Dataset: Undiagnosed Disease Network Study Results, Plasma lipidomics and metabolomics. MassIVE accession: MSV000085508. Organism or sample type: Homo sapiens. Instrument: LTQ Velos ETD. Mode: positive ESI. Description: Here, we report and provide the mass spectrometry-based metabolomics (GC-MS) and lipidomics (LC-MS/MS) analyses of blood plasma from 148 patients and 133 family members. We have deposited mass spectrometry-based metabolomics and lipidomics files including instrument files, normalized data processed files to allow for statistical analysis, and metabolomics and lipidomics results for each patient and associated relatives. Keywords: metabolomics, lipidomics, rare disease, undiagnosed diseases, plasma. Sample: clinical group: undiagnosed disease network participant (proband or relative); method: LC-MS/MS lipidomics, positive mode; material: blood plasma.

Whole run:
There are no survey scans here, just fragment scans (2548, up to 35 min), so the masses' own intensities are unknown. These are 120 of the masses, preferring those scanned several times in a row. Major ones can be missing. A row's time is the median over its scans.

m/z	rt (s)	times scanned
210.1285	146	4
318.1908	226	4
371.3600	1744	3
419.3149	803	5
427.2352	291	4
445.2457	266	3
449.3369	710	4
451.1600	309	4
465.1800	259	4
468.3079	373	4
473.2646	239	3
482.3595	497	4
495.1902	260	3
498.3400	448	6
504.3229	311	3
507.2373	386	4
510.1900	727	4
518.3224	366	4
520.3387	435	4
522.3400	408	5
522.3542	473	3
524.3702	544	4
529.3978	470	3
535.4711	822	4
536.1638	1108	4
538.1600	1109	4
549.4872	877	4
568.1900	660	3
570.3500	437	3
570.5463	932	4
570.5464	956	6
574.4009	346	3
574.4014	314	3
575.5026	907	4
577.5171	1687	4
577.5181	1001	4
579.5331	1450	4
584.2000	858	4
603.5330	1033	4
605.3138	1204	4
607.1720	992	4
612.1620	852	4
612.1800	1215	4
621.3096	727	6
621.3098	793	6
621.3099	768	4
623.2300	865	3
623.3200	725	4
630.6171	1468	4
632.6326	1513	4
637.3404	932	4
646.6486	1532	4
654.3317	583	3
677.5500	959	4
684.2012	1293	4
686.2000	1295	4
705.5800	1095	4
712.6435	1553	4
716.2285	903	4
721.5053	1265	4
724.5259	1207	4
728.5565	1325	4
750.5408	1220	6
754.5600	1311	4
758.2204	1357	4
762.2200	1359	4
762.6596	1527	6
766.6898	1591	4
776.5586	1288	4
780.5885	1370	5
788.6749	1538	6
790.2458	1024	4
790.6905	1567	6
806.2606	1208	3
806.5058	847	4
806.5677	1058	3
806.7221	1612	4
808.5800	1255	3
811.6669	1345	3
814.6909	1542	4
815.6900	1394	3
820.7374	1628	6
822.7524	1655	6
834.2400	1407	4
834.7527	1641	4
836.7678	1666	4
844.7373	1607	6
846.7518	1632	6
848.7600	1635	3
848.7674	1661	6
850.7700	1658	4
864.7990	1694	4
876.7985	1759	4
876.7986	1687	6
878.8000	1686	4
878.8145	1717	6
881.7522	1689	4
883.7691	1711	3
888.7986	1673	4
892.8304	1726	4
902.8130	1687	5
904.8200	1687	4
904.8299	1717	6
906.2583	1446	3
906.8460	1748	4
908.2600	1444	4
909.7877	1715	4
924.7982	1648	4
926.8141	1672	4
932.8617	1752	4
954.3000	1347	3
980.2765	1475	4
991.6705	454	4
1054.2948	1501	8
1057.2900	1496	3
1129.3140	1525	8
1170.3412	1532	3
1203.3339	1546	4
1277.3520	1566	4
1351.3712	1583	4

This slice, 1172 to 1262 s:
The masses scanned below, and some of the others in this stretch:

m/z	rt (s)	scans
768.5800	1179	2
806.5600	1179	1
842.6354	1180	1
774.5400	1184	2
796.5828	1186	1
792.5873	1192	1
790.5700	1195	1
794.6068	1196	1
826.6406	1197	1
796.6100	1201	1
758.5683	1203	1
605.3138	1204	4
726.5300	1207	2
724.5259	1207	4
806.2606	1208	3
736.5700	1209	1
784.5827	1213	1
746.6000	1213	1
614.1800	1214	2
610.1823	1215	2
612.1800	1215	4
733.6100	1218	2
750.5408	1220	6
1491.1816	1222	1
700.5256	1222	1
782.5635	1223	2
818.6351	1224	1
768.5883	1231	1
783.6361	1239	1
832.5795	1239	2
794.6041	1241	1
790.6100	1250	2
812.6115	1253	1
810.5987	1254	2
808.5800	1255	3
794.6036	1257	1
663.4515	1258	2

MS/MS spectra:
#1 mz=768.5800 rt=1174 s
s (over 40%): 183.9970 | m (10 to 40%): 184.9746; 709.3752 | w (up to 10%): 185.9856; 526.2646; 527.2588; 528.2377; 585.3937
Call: Best ion formula, uncertain: C44H81NO7P+. What was isolated is the M+2 isotope of that ion.

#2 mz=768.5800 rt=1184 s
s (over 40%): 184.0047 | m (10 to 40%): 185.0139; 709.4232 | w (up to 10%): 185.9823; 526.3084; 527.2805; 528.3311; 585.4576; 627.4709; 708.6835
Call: Best ion formula, uncertain: C44H81NO7P+. What was isolated is the M+2 isotope of that ion.

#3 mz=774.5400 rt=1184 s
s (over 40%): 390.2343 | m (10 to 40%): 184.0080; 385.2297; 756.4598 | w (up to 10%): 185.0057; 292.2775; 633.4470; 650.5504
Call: Composition C45H77NO7P+; not identified further. Class: Glycerophospholipids. This scan alone may not settle the call.

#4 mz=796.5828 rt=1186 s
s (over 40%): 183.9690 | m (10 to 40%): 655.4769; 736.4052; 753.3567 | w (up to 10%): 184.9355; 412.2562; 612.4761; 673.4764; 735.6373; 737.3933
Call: Best ion formula, uncertain: C45H83NO8P+. This scan alone may not settle the call. Much of the strong signal is not assigned to this ion.

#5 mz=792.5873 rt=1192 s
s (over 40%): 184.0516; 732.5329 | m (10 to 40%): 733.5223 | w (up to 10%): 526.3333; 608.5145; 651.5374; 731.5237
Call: Best ion formula, uncertain: C46H83NO7P+. Class: Glycerophospholipids.
Annotated peaks:
  m/z 732.5329 C43H75NO6P+

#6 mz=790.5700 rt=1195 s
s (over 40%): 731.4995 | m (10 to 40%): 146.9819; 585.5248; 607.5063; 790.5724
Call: C44H82NNaO7P+; most likely C44H82NO7P as [M+Na]+. No structure assigned. Class: Glycerophospholipids.
Annotated peaks:
  m/z 790.5724 precursor
  m/z 731.4995 C41H73NaO7P+
  m/z 585.5248 C39H69O3+
  m/z 146.9819 C2H5NaO4P+

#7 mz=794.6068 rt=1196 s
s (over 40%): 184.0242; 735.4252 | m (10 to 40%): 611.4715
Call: Best ion formula, uncertain: C46H85NO7P+. This scan alone may not settle the call.

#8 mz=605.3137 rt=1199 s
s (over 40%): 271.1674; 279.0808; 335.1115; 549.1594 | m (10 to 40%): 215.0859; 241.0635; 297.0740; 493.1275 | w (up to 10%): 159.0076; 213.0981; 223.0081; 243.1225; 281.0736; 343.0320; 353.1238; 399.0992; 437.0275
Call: Composition C33H51O6P2+; not identified further. This scan alone may not settle the call. Much of the strong signal is not assigned to this ion.

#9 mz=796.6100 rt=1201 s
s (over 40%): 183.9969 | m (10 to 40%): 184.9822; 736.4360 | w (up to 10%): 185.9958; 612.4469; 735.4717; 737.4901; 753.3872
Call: Best ion formula, uncertain: C46H85NO7P+. What was isolated is the M+2 isotope of that ion.

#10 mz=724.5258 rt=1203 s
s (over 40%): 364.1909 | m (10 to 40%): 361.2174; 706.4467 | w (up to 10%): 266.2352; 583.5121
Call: A weak lead: PE 36:3, C41H76NO8P, [M+H-H2O]+.
Annotated peaks:
  m/z 364.1909 C23H26NO3+

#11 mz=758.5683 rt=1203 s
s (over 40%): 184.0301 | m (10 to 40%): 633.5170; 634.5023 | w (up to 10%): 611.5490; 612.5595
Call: Best ion formula, uncertain: C42H81NO8P+. Class: Glycerophospholipids. This scan alone may not settle the call.

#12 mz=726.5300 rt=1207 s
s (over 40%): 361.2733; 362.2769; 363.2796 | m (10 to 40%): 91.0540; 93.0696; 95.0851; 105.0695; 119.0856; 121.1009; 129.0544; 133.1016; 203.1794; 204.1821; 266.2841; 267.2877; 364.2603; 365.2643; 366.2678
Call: Fragments with one fitting formula: 133.1016 C10H13+, 129.0544 C6H9O3+, 121.1009 C9H13+, 119.0856 C9H11+, 105.0695 C8H9+, 95.0851 C7H11+, 93.0696 C7H9+, 91.0540 C7H7+.

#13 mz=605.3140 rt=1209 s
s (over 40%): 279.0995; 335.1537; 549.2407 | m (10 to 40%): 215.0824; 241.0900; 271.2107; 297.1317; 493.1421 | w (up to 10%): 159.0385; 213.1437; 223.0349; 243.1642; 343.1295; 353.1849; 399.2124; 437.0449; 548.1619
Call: Composition C33H51O6P2+; not identified further. This scan alone may not settle the call.

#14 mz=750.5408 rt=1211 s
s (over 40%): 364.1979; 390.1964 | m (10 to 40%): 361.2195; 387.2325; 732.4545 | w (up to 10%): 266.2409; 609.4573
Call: Composition C43H77NO7P+; not identified further. This scan alone may not settle the call.

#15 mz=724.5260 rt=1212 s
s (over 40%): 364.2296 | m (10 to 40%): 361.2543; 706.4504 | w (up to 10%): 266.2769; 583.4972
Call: Best ion formula, uncertain: C41H75NO7P+. This scan alone may not settle the call.

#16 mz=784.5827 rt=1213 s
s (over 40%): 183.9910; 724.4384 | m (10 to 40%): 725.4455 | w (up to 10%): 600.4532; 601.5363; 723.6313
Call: Best ion formula, uncertain: C44H83NO8P+.
Annotated peaks:
  m/z 183.9910 C7H5O4P+•

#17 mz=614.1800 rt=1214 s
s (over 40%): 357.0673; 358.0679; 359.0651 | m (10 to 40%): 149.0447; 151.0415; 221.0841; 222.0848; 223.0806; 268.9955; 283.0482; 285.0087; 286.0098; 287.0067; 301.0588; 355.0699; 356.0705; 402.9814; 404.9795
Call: Fragments with one fitting formula: 149.0447 C5H9O5+.

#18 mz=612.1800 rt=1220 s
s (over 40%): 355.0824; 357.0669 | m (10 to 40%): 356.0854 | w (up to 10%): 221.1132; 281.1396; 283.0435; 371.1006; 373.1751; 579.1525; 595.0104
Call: Likely siloxane background ion. This scan alone may not settle the call.

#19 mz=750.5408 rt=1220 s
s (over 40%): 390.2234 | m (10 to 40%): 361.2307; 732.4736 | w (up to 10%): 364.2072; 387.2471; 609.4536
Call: Best ion formula, uncertain: C43H77NO7P+. This scan alone may not settle the call.

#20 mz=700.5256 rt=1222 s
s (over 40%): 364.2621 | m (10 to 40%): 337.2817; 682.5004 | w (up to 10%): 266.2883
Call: Composition C39H75NO7P+; not identified further. Class: Glycerophospholipids.

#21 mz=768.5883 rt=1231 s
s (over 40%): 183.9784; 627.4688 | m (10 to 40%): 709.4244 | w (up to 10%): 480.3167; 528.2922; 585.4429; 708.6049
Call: Best ion formula, uncertain: C44H83NO7P+. Class: Glycerophospholipids. This scan alone may not settle the call.

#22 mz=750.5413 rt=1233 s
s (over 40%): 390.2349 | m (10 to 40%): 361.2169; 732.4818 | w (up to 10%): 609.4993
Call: Composition C43H77NO7P+; not identified further. This scan alone may not settle the call.
Annotated peaks:
  m/z 361.2169 C25H29O2+

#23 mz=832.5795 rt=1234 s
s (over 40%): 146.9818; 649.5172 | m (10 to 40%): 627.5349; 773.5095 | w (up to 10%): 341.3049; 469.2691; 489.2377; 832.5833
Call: A weak lead: PC 38:4, C46H84NO8P, [M+Na]+.
Annotated peaks:
  m/z 832.5833 precursor
  m/z 773.5095 C43H75NaO8P+
  m/z 627.5349 C41H71O4+
  m/z 489.2377 C25H39NaO6P+
  m/z 341.3049 C21H41O3+
  m/z 146.9818 C2H5NaO4P+

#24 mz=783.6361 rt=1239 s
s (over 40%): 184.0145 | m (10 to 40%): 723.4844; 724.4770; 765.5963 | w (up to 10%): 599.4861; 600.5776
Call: Likely the lipid SM 40:3;O2 (C45H87N2O6P, [M+H]+). This scan alone may not settle the call.

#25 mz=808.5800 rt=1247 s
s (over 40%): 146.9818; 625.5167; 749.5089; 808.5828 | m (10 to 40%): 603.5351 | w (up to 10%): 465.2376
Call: Best ion formula, uncertain: C44H84NNaO8P+. Class: Glycerophospholipids.
Annotated peaks:
  m/z 808.5828 precursor
  m/z 749.5089 C41H75NaO8P+
  m/z 603.5351 C39H71O4+
  m/z 146.9818 C2H5NaO4P+

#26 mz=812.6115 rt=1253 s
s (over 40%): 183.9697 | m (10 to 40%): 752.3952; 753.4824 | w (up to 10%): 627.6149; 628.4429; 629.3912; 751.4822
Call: Best ion formula, uncertain: C46H87NO8P+. This scan alone may not settle the call. Much of the strong signal is not assigned to this ion.

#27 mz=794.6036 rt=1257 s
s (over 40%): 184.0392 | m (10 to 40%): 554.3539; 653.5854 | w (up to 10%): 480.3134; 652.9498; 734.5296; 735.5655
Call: Best ion formula, uncertain: C46H85NO7P+.
Annotated peaks:
  m/z 653.5854 C44H77O3+
  m/z 184.0392 C11H6NO2+

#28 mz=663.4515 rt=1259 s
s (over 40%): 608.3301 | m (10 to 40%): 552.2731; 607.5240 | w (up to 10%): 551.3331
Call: Composition C42H64O4P+; not identified further. This scan alone may not settle the call. Much of the strong signal is not assigned to this ion.

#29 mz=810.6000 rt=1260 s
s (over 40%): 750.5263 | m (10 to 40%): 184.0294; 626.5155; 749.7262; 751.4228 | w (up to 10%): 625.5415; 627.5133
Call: Best ion formula, uncertain: C46H85NO8P+.

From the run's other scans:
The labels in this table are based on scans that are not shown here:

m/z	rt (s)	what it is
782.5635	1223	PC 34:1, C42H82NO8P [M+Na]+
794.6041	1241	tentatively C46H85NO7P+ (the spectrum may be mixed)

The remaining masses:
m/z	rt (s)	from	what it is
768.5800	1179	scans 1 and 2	perhaps an isotope peak of C44H81NO7P+
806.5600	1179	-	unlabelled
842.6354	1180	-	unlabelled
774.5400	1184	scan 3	probably C45H77NO7P+
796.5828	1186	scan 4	tentatively C45H83NO8P+ (the spectrum may be mixed)
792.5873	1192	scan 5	tentatively C46H83NO7P+
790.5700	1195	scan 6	probably C44H82NO7P [M+Na]+
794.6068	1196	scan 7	tentatively C46H85NO7P+
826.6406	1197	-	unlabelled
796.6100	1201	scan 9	perhaps an isotope peak of C46H85NO7P+
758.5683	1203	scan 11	tentatively C42H81NO8P+
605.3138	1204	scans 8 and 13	probably C33H51O6P2+ (the spectrum may be mixed)
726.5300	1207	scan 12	unlabelled
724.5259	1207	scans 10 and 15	tentatively PE 36:3, C41H76NO8P [M+H-H2O]+
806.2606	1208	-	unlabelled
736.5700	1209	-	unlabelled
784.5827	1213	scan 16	tentatively C44H83NO8P+
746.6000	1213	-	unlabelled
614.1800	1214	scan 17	unlabelled
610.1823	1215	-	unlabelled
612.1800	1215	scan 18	probably a siloxane background ion
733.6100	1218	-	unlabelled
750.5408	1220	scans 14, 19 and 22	probably C43H77NO7P+
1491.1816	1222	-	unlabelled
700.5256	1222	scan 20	C39H75NO7P+
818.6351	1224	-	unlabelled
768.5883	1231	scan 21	tentatively C44H83NO7P+
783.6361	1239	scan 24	likely SM 40:3;O2, C45H87N2O6P [M+H]+
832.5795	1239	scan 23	tentatively PC 38:4, C46H84NO8P [M+Na]+
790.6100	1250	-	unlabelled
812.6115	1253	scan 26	tentatively C46H87NO8P+ (the spectrum may be mixed)
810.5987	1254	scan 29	tentatively C46H85NO8P+
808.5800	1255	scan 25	tentatively C44H84NNaO8P+
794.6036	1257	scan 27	tentatively C46H85NO7P+
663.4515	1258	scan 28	probably C42H64O4P+ (the spectrum may be mixed)